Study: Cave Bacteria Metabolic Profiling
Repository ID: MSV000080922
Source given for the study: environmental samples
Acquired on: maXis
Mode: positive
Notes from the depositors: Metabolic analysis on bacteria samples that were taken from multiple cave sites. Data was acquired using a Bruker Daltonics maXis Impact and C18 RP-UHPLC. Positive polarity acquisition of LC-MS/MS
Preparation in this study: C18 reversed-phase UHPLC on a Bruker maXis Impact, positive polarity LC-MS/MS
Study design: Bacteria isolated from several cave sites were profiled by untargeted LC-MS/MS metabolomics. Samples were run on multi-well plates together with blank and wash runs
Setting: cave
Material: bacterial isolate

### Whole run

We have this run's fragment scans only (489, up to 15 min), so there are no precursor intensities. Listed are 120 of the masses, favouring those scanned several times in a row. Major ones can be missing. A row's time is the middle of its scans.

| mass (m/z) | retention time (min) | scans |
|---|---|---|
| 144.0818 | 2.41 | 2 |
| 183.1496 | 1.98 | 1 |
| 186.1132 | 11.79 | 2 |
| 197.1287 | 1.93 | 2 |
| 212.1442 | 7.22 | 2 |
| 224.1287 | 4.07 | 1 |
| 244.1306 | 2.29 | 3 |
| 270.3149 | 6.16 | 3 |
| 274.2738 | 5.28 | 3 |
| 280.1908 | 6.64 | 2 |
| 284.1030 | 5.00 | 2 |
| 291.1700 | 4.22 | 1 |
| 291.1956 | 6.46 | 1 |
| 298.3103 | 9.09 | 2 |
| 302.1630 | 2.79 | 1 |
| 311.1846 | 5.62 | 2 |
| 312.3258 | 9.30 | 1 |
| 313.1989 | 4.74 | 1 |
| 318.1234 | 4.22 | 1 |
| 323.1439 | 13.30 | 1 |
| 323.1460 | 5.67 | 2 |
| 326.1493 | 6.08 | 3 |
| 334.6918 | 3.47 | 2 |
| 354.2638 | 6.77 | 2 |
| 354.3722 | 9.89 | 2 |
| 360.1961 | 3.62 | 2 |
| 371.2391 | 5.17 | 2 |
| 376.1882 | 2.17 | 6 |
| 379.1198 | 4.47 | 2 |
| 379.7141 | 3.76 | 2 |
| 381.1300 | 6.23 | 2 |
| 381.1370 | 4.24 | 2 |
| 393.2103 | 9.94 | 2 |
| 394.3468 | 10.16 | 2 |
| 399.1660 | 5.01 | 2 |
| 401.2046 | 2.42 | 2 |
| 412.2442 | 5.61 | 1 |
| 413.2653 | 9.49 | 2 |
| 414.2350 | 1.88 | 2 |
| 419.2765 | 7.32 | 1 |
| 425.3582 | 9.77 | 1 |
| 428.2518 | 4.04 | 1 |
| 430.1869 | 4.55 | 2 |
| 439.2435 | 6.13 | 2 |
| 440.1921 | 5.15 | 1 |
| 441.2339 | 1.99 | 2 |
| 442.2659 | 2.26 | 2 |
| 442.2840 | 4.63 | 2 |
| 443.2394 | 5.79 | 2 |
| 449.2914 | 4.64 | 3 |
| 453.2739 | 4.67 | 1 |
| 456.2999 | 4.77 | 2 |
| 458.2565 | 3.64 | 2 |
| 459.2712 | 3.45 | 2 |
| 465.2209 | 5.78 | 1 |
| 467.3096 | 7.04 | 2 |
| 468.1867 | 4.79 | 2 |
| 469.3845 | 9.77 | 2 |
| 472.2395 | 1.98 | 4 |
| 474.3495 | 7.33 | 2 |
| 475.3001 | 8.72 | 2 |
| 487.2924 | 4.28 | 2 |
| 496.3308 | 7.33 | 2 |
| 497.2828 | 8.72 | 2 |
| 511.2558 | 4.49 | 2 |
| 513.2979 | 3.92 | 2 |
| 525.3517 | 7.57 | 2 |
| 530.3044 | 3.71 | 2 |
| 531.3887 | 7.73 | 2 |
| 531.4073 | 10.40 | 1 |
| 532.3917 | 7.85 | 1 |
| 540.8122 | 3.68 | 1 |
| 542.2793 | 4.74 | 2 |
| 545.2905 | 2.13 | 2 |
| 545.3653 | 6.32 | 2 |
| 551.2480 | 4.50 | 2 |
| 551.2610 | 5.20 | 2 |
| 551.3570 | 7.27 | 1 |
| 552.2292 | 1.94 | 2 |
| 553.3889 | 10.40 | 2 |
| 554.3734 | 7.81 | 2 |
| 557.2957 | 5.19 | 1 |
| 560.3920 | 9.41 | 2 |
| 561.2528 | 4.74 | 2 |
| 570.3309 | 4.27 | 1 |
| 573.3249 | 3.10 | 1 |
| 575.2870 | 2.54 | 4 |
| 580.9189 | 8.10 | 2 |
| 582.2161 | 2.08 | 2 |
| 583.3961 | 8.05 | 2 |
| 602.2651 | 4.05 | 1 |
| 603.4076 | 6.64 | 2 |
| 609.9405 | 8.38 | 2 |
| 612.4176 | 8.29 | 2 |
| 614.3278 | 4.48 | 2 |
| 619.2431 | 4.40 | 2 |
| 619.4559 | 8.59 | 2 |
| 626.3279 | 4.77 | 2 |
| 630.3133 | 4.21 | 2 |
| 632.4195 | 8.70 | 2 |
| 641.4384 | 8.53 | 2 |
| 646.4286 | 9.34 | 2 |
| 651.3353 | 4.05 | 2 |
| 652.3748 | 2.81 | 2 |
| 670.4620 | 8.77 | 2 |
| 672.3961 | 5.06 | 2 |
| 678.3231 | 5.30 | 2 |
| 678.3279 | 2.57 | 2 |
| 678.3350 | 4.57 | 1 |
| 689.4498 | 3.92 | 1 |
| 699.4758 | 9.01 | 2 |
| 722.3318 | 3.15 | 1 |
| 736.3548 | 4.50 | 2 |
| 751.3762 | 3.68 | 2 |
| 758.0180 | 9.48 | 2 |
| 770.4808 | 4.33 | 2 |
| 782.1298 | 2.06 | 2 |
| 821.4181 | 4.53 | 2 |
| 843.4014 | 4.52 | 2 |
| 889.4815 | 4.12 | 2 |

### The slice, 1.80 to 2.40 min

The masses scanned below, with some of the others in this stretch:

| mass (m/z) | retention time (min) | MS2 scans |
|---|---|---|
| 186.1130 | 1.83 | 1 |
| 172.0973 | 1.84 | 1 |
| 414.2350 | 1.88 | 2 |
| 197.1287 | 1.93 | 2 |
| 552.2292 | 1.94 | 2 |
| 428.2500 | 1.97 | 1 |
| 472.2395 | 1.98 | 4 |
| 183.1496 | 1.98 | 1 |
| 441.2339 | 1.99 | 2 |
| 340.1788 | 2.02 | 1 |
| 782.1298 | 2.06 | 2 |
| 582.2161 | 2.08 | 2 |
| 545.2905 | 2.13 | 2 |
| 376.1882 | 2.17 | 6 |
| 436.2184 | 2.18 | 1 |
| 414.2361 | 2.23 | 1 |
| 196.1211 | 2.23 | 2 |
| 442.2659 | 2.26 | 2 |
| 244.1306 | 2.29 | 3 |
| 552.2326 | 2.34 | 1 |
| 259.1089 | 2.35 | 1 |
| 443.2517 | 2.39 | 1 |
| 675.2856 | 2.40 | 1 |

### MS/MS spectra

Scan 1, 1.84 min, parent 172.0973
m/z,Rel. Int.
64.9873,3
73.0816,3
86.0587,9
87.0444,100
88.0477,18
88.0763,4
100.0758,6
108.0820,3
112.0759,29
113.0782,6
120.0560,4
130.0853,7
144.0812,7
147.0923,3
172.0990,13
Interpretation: Tentative composition C8H14NO3+.
Peak formulas, by exact mass: 86.0587 = C4H8NO+; 87.0444 = C4H7O2+; 100.0758 = C5H10NO+; 112.0759 = C6H10NO+; 130.0853 = C6H12NO2+; 172.0990 = precursor

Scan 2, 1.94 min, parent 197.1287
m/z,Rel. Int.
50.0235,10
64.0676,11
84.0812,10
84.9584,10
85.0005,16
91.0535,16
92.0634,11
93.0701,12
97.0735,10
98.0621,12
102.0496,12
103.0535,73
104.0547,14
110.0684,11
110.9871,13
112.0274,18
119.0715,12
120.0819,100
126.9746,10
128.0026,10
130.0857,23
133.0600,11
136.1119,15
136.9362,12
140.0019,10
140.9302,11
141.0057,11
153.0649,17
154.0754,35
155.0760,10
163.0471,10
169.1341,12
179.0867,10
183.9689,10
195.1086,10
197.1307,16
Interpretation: Tentative composition C10H17N2O2+.
Peak formulas, by exact mass: 84.0812 = C5H10N+; 91.0535 = C7H7+; 93.0701 = C7H9+; 103.0535 = C8H7+; 120.0819 = C8H10N+; 130.0857 = C6H12NO2+; 136.1119 = C9H14N+; 153.0649 = C7H9N2O2+; 169.1341 = C9H17N2O+; 197.1307 = precursor

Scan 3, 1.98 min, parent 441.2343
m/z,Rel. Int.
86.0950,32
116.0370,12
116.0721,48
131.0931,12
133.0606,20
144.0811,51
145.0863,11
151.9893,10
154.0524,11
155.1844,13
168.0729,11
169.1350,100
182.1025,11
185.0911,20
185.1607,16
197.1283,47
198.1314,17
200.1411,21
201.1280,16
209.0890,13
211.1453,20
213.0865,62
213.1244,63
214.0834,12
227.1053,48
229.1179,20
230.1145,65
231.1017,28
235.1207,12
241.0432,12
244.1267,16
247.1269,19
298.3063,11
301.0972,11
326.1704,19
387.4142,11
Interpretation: C20H33N4O7+; most likely C20H32N4O7 as [M+H]+. No structure assigned. This scan alone may not settle the call.
Peak formulas, by exact mass: 86.0950 = C5H12N+; 116.0721 = C5H10NO2+; 131.0931 = C4H11N4O+; 133.0606 = C4H9N2O3+; 144.0811 = C10H10N+; 169.1350 = C9H17N2O+; 182.1025 = C6H16NO5+; 185.0911 = C8H13N2O3+; 197.1283 = C10H17N2O2+; 201.1280 = C14H17O+; 209.0890 = C5H13N4O5+; 211.1453 = C11H19N2O2+; 213.0865 = C9H13N2O4+; 213.1244 = C10H17N2O3+; 214.0834 = C8H12N3O4+; 229.1179 = C10H17N2O4+; 230.1145 = C9H16N3O4+; 231.1017 = C14H15O3+; 241.0432 = C9H9N2O6+; 244.1267 = C10H18N3O4+; 247.1269 = C10H19N2O5+; 326.1704 = C15H24N3O5+

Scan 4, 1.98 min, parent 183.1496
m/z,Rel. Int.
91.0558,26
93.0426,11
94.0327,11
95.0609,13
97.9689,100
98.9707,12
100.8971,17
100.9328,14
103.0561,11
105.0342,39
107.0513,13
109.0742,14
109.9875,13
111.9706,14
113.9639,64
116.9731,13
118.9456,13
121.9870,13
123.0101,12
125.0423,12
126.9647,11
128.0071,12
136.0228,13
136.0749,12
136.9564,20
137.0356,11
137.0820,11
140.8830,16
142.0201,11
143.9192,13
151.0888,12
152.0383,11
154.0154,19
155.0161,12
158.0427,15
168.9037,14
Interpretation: Tentative composition C10H19N2O+. Possibly formed in the source. Some main peaks are unassigned, so the spectrum may be mixed.

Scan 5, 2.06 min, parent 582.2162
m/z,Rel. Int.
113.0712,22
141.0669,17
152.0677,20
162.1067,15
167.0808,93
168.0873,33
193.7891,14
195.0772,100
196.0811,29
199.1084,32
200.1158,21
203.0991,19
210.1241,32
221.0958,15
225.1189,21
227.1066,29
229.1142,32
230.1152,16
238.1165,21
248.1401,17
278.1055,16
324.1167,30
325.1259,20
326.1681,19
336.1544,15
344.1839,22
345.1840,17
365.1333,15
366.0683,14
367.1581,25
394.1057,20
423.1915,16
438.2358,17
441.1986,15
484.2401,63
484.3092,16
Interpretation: Tentative composition C32H32N5O4S+.
Peak formulas, by exact mass: 113.0712 = C5H9N2O+; 141.0669 = C6H9N2O2+; 152.0677 = C3H10N3O4+; 162.1067 = C6H16N3S+; 167.0808 = C8H11N2O2+; 168.0873 = C6H10N5O+; 195.0772 = C9H11N2O3+; 199.1084 = C9H15N2O3+; 210.1241 = C10H16N3O2+; 225.1189 = C10H17N4S+; 229.1142 = C9H17N4OS+; 238.1165 = C11H16N3O3+; 336.1544 = C20H22N3S+; 484.2401 = C28H30N5O3+

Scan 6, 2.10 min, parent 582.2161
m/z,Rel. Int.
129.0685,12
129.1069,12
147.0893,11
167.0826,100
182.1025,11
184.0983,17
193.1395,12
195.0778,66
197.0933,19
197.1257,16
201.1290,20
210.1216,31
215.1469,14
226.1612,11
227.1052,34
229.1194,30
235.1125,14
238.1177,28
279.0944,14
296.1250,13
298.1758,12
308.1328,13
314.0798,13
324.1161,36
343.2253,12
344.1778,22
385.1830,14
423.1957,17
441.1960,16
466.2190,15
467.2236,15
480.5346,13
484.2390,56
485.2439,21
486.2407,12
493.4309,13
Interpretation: Tentative composition C32H32N5O4S+.
Peak formulas, by exact mass: 129.0685 = C10H9+; 167.0826 = C8H11N2O2+; 182.1025 = C7H12N5O+; 184.0983 = C9H14NO3+; 197.1257 = C5H17N4O4+; 229.1194 = C10H17N2O4+; 238.1177 = C11H16N3O3+; 314.0798 = C20H12NO3+; 484.2390 = C28H30N5O3+

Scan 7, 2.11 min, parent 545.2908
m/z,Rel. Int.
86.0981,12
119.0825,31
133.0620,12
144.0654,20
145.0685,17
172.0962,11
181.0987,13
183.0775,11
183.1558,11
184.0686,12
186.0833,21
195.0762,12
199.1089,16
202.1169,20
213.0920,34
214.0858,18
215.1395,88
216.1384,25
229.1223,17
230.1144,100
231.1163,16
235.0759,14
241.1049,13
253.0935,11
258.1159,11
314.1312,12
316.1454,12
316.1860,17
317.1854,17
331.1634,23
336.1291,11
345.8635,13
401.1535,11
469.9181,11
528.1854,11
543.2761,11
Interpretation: C23H41N6O9+; most likely C23H40N6O9 as [M+H]+. No structure assigned. This scan alone may not settle the call.
Peak formulas, by exact mass: 86.0981 = C5H12N+; 119.0825 = C4H11N2O2+; 133.0620 = C4H9N2O3+; 144.0654 = C6H10NO3+; 172.0962 = C8H14NO3+; 181.0987 = C9H13N2O2+; 183.0775 = C8H11N2O3+; 195.0762 = C9H11N2O3+; 199.1089 = C9H15N2O3+; 214.0858 = C13H12NO2+; 215.1395 = C10H19N2O3+; 216.1384 = C14H18NO+; 230.1144 = C9H16N3O4+; 235.0759 = C16H11O2+; 316.1454 = C8H22N5O8+; 331.1634 = C13H23N4O6+; 336.1291 = C13H22NO9+; 401.1535 = C17H25N2O9+
Ranked candidates for C23H40N6O9 [M+H]+: CC(C)C(NC(=O)C1CCCN1C(=O)C(NC(=O)C(CCC(N)=O)NC(=O)C(N)C(C)O)C(C)O)C(=O)O (in silico) 0.19; none of these 0.81

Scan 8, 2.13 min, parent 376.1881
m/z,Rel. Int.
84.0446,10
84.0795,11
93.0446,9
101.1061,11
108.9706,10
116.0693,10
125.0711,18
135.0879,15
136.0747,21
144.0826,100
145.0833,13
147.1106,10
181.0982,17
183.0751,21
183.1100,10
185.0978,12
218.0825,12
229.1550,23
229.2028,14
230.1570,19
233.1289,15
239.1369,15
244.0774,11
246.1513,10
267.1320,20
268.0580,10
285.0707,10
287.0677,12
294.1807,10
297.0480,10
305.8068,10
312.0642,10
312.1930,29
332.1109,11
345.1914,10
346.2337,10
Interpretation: Tentatively Pro-Tyr-Pro, O=C(NC(Cc1ccc(O)cc1)C(=O)N1CCCC1C(=O)O)C1CCCN1 or a related isomer (C19H25N3O5, [M+H]+). This scan alone may not settle the call.
Peak formulas, by exact mass: 84.0446 = C4H6NO+; 84.0795 = C5H10N+; 93.0446 = C5H5N2+; 101.1061 = C5H13N2+; 116.0693 = C5H10NO2+; 125.0711 = C6H9N2O+; 136.0747 = C8H10NO+; 144.0826 = C10H10N+; 181.0982 = C9H13N2O2+; 183.0751 = C8H11N2O3+; 185.0978 = C13H13O+; 218.0825 = C12H12NO3+; 229.1550 = C11H21N2O3+; 233.1289 = C13H17N2O2+; 239.1369 = C12H19N2O3+; 244.0774 = C17H10NO+; 246.1513 = C15H20NO2+; 267.1320 = C13H19N2O4+; 294.1807 = C15H24N3O3+

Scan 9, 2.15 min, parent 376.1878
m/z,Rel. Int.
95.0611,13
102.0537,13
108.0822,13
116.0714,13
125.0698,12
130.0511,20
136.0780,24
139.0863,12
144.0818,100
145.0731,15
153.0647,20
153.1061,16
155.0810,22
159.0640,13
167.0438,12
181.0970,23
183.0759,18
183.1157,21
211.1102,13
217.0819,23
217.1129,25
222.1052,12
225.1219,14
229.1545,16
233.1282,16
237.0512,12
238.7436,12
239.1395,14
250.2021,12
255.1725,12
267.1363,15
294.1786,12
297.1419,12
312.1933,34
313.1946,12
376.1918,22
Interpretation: Tentatively Pro-Tyr-Pro, O=C(NC(Cc1ccc(O)cc1)C(=O)N1CCCC1C(=O)O)C1CCCN1 or a related isomer (C19H25N3O5, [M+H]+). This scan alone may not settle the call.
Peak formulas, by exact mass: 95.0611 = C5H7N2+; 102.0537 = C4H8NO2+; 108.0822 = C7H10N+; 116.0714 = C5H10NO2+; 125.0698 = C6H9N2O+; 130.0511 = C5H8NO3+; 139.0863 = C7H11N2O+; 144.0818 = C10H10N+; 153.0647 = C7H9N2O2+; 155.0810 = C7H11N2O2+; 167.0438 = C7H7N2O3+; 181.0970 = C9H13N2O2+; 183.0759 = C8H11N2O3+; 183.1157 = C14H15+; 217.0819 = C8H13N2O5+; 225.1219 = C11H17N2O3+; 229.1545 = C11H21N2O3+; 233.1282 = C13H17N2O2+; 237.0512 = C10H9N2O5+; 239.1395 = C12H19N2O3+; 294.1786 = C15H24N3O3+; 297.1419 = C14H21N2O5+

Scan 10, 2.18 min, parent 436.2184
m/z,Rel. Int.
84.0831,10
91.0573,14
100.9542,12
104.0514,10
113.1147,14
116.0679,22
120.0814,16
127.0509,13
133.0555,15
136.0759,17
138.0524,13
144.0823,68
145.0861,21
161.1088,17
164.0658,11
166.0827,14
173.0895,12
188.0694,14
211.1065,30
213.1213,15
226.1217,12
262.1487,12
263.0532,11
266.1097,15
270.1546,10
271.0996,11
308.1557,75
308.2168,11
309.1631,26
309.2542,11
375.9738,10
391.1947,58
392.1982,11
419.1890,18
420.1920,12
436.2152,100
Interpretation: Tentative composition C18H31N5NaO6+. This scan alone may not settle the call.
Peak formulas, by exact mass: 104.0514 = C7H6N+; 120.0814 = C8H10N+; 136.0759 = C8H10NO+; 144.0823 = C10H10N+; 161.1088 = C10H13N2+; 164.0658 = C4H10N3O4+; 173.0895 = C5H14N2NaO3+; 263.0532 = C11H12NaO6+; 391.1947 = C17H28N4NaO5+; 419.1890 = C18H28N4NaO6+; 436.2152 = precursor

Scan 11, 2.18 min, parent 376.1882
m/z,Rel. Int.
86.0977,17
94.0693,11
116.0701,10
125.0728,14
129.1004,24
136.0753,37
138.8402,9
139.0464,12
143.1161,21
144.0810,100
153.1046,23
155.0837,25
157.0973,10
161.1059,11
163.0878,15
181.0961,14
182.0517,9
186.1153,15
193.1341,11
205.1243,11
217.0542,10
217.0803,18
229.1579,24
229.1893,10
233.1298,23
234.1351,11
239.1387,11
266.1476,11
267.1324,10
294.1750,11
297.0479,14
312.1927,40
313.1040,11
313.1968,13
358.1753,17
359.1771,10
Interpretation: Tentatively Pro-Tyr-Pro, O=C(NC(Cc1ccc(O)cc1)C(=O)N1CCCC1C(=O)O)C1CCCN1 or a related isomer (C19H25N3O5, [M+H]+). This scan alone may not settle the call.
Peak formulas, by exact mass: 86.0977 = C5H12N+; 116.0701 = C5H10NO2+; 125.0728 = C6H9N2O+; 136.0753 = C8H10NO+; 144.0810 = C10H10N+; 157.0973 = C7H13N2O2+; 161.1059 = C10H13N2+; 163.0878 = C9H11N2O+; 181.0961 = C9H13N2O2+; 193.1341 = C11H17N2O+; 205.1243 = C13H17O2+; 217.0803 = C8H13N2O5+; 229.1579 = C16H21O+; 233.1298 = C13H17N2O2+; 239.1387 = C12H19N2O3+; 266.1476 = C13H20N3O3+; 267.1324 = C13H19N2O4+; 358.1753 = C19H24N3O4+

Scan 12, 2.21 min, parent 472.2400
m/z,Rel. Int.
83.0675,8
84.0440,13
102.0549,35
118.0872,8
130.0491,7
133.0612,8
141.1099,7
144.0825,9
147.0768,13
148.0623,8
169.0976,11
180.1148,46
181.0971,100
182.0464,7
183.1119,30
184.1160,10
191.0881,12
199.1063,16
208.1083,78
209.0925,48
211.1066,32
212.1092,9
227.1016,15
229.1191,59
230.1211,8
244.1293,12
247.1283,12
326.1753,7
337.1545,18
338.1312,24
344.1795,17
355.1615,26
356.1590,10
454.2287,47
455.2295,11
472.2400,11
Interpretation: Tentative composition C20H34N5O8+.
Peak formulas, by exact mass: 84.0440 = C4H6NO+; 102.0549 = C4H8NO2+; 118.0872 = C5H12NO2+; 130.0491 = C5H8NO3+; 133.0612 = C4H9N2O3+; 144.0825 = C10H10N+; 147.0768 = C5H11N2O3+; 169.0976 = C8H13N2O2+; 181.0971 = C9H13N2O2+; 183.1119 = C9H15N2O2+; 208.1083 = C10H14N3O2+; 209.0925 = C10H13N2O3+; 227.1016 = C10H15N2O4+; 229.1191 = C10H17N2O4+; 244.1293 = C10H18N3O4+; 247.1283 = C10H19N2O5+; 355.1615 = C15H23N4O6+; 454.2287 = C20H32N5O7+; 472.2400 = precursor
Ranked candidates for C20H33N5O8 [M+H]+: CC(C)C(NC(=O)C(CCC(=O)O)NC(=O)C1CCCN1C(=O)C(N)CCC(N)=O)C(=O)O (in silico) 0.13; CC(C)C(NC(=O)C(CCC(=O)O)NC(=O)C(CCC(N)=O)NC(=O)C1CCCN1)C(=O)O (in silico) 0.03; none of these 0.84

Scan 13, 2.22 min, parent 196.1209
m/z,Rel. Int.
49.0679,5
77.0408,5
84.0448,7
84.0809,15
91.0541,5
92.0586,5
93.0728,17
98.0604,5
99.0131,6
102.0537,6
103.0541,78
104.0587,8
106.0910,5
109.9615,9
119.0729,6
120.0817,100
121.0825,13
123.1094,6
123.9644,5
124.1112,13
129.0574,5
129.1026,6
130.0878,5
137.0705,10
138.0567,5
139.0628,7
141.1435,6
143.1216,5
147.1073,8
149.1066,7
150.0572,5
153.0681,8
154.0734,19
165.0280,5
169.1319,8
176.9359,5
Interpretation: Neutral losses: C3H6 to 154.0734. Formula: undetermined. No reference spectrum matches.

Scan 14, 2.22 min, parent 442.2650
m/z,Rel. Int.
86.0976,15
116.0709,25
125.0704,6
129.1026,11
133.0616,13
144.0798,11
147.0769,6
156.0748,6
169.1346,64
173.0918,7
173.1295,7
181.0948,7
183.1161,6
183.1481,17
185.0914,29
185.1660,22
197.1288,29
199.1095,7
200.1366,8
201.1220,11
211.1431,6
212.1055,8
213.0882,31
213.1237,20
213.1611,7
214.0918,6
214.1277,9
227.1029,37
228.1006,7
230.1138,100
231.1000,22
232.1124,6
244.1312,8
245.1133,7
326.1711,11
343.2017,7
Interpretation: C20H36N5O6+; most likely C20H35N5O6 as [M+H]+. No structure assigned.
Peak formulas, by exact mass: 86.0976 = C5H12N+; 116.0709 = C5H10NO2+; 125.0704 = C6H9N2O+; 129.1026 = C6H13N2O+; 133.0616 = C4H9N2O3+; 144.0798 = C10H10N+; 147.0769 = C5H11N2O3+; 169.1346 = C9H17N2O+; 173.0918 = C7H13N2O3+; 173.1295 = C8H17N2O2+; 183.1161 = C14H15+; 185.0914 = C8H13N2O3+; 185.1660 = C10H21N2O+; 197.1288 = C10H17N2O2+; 199.1095 = C9H15N2O3+; 211.1431 = C11H19N2O2+; 213.0882 = C9H13N2O4+; 213.1237 = C10H17N2O3+; 213.1611 = C11H21N2O2+; 227.1029 = C10H15N2O4+; 230.1138 = C9H16N3O4+; 232.1124 = C17H14N+; 244.1312 = C10H18N3O4+; 245.1133 = C10H17N2O5+; 326.1711 = C15H24N3O5+

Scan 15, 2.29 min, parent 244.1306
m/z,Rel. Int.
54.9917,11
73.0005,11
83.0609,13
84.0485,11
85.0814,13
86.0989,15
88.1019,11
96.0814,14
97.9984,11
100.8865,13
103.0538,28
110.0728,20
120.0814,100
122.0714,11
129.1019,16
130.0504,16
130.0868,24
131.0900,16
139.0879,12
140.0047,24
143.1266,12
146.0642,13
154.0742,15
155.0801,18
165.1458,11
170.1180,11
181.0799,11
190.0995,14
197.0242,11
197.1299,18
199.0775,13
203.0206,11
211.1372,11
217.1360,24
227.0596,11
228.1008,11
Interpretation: Neutral losses: 3 H2O to 190.0995. Fragments with one fitting formula: 96.0814 C6H10N+. Formula: undetermined. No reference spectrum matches.

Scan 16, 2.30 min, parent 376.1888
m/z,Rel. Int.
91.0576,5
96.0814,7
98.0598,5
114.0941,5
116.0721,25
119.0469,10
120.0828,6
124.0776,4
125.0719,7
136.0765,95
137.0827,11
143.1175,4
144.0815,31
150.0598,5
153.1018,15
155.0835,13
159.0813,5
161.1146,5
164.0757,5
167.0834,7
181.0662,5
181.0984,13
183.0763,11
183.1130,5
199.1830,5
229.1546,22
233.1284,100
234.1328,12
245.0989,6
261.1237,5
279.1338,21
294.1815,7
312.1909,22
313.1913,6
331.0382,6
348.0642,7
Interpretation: Tentative composition C19H26N3O5+. This scan alone may not settle the call.
Peak formulas, by exact mass: 96.0814 = C6H10N+; 98.0598 = C5H8NO+; 116.0721 = C5H10NO2+; 119.0469 = C3H7N2O3+; 124.0776 = C7H10NO+; 125.0719 = C6H9N2O+; 136.0765 = C8H10NO+; 143.1175 = C7H15N2O+; 144.0815 = C10H10N+; 153.1018 = C8H13N2O+; 155.0835 = C7H11N2O2+; 159.0813 = C11H11O+; 167.0834 = C8H11N2O2+; 181.0662 = C13H9O+; 181.0984 = C9H13N2O2+; 183.0763 = C8H11N2O3+; 183.1130 = C9H15N2O2+; 229.1546 = C11H21N2O3+; 233.1284 = C13H17N2O2+; 245.0989 = C18H13O+; 261.1237 = C14H17N2O3+; 279.1338 = C14H19N2O4+; 294.1815 = C15H24N3O3+
Ranked candidates for C19H25N3O5 [M+H]+: Pro-Tyr-Pro, O=C(NC(Cc1ccc(O)cc1)C(=O)N1CCCC1C(=O)O)C1CCCN1 0.20; Tyr-Pro-Pro, NC(Cc1ccc(O)cc1)C(=O)N1CCCC1C(=O)N1CCCC1C(=O)O 0.03; none of these 0.77

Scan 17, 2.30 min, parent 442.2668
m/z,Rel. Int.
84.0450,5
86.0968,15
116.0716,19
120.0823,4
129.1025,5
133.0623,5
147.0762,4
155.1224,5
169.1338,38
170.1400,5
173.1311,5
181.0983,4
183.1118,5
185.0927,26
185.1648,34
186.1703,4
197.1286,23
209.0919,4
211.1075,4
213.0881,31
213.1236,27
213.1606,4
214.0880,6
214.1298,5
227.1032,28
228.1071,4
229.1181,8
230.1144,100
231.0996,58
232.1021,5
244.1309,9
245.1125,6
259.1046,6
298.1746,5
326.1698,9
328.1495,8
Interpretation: C20H36N5O6+; most likely C20H35N5O6 as [M+H]+. No structure assigned. This scan alone may not settle the call.
Peak formulas, by exact mass: 84.0450 = C4H6NO+; 86.0968 = C5H12N+; 116.0716 = C5H10NO2+; 120.0823 = C8H10N+; 129.1025 = C6H13N2O+; 133.0623 = C4H9N2O3+; 147.0762 = C5H11N2O3+; 169.1338 = C9H17N2O+; 173.1311 = C13H17+; 181.0983 = C9H13N2O2+; 183.1118 = C9H15N2O2+; 185.0927 = C8H13N2O3+; 185.1648 = C10H21N2O+; 197.1286 = C10H17N2O2+; 213.0881 = C9H13N2O4+; 213.1236 = C10H17N2O3+; 213.1606 = C11H21N2O2+; 214.0880 = C13H12NO2+; 227.1032 = C10H15N2O4+; 229.1181 = C10H17N2O4+; 230.1144 = C9H16N3O4+; 244.1309 = C10H18N3O4+; 245.1125 = C10H17N2O5+; 259.1046 = C9H15N4O5+; 326.1698 = C15H24N3O5+; 328.1495 = C14H22N3O6+

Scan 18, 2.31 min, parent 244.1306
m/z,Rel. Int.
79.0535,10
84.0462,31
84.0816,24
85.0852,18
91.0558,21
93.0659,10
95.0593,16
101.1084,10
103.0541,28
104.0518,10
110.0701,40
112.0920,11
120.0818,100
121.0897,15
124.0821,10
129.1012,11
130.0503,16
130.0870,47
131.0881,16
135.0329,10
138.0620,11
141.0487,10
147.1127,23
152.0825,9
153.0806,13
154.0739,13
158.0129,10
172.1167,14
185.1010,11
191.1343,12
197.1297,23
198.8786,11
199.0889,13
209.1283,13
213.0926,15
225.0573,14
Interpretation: Fragments with one fitting formula: 101.1084 C5H13N2+, 84.0816 C5H10N+, 84.0462 C4H6NO+. Possible markers: 84.0816 (lysine or pipecolate immonium), 84.0462 (glutamate or glutamine fragment). Formula: undetermined. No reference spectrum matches.

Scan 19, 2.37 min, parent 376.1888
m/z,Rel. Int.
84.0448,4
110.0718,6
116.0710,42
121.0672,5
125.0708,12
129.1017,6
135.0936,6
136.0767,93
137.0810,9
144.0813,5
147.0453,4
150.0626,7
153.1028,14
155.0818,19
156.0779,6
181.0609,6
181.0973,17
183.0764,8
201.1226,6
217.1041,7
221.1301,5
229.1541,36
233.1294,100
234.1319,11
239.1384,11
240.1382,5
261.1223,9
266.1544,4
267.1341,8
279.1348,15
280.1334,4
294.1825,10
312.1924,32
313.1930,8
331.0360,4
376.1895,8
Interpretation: C19H26N3O5+; most likely C19H25N3O5 as [M+H]+. No structure assigned. This scan alone may not settle the call.
Peak formulas, by exact mass: 110.0718 = C5H8N3+; 116.0710 = C5H10NO2+; 125.0708 = C6H9N2O+; 129.1017 = C6H13N2O+; 135.0936 = C8H11N2+; 136.0767 = C8H10NO+; 144.0813 = C10H10N+; 153.1028 = C8H13N2O+; 155.0818 = C7H11N2O2+; 156.0779 = C6H10N3O2+; 181.0609 = C8H9N2O3+; 181.0973 = C9H13N2O2+; 183.0764 = C8H11N2O3+; 201.1226 = C9H17N2O3+; 229.1541 = C11H21N2O3+; 233.1294 = C13H17N2O2+; 239.1384 = C12H19N2O3+; 240.1382 = C16H18NO+; 261.1223 = C14H17N2O3+; 266.1544 = C18H20NO+; 267.1341 = C13H19N2O4+; 279.1348 = C14H19N2O4+; 280.1334 = C18H18NO2+; 294.1825 = C15H24N3O3+; 376.1895 = precursor
Ranked candidates for C19H25N3O5 [M+H]+: Pro-Tyr-Pro, O=C(NC(Cc1ccc(O)cc1)C(=O)N1CCCC1C(=O)O)C1CCCN1 0.23; Tyr-Pro-Pro, NC(Cc1ccc(O)cc1)C(=O)N1CCCC1C(=O)N1CCCC1C(=O)O 0.03; none of these 0.74

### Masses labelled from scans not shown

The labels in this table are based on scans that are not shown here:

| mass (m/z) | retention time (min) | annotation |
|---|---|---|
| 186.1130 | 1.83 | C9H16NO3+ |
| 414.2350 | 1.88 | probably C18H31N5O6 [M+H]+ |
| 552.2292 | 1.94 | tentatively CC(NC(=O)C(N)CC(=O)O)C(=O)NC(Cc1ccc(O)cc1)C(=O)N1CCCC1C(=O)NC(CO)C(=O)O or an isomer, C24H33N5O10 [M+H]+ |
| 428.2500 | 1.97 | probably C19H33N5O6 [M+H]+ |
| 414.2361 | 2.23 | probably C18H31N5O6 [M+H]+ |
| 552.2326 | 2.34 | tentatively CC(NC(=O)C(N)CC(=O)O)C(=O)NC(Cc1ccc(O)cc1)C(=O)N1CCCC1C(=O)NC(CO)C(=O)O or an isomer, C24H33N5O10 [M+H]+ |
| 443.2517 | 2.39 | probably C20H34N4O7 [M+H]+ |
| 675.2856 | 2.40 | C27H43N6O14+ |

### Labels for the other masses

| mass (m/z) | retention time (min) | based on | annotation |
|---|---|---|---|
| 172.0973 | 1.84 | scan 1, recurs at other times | tentatively C8H14NO3+ (perhaps background, or a peak's tail) |
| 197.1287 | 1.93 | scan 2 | tentatively C10H17N2O2+ |
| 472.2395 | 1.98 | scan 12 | tentatively C20H34N5O8+ |
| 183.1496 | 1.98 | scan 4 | tentatively C10H19N2O+ (the spectrum may be mixed) |
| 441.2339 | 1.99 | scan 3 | probably C20H32N4O7 [M+H]+ |
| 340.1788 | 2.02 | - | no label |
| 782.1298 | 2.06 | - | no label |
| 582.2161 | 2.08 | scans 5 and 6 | tentatively C32H32N5O4S+ |
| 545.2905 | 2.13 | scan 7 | probably C23H40N6O9 [M+H]+ |
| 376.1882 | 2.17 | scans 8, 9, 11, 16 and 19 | tentatively Pro-Tyr-Pro or an isomer, C19H25N3O5 [M+H]+ |
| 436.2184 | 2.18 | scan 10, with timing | probably [M+Na]+ of the molecule that gives 414.2361 (C18H31N5O6) |
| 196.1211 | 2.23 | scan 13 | no label |
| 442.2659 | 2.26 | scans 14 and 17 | probably C20H35N5O6 [M+H]+ |
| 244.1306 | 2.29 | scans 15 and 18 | no label |
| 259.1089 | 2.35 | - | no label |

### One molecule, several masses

- At 2.23 min, 2 masses probably come from one molecule, C18H31N5O6: 414.2361 [M+H]+ and 436.2184 [M+Na]+.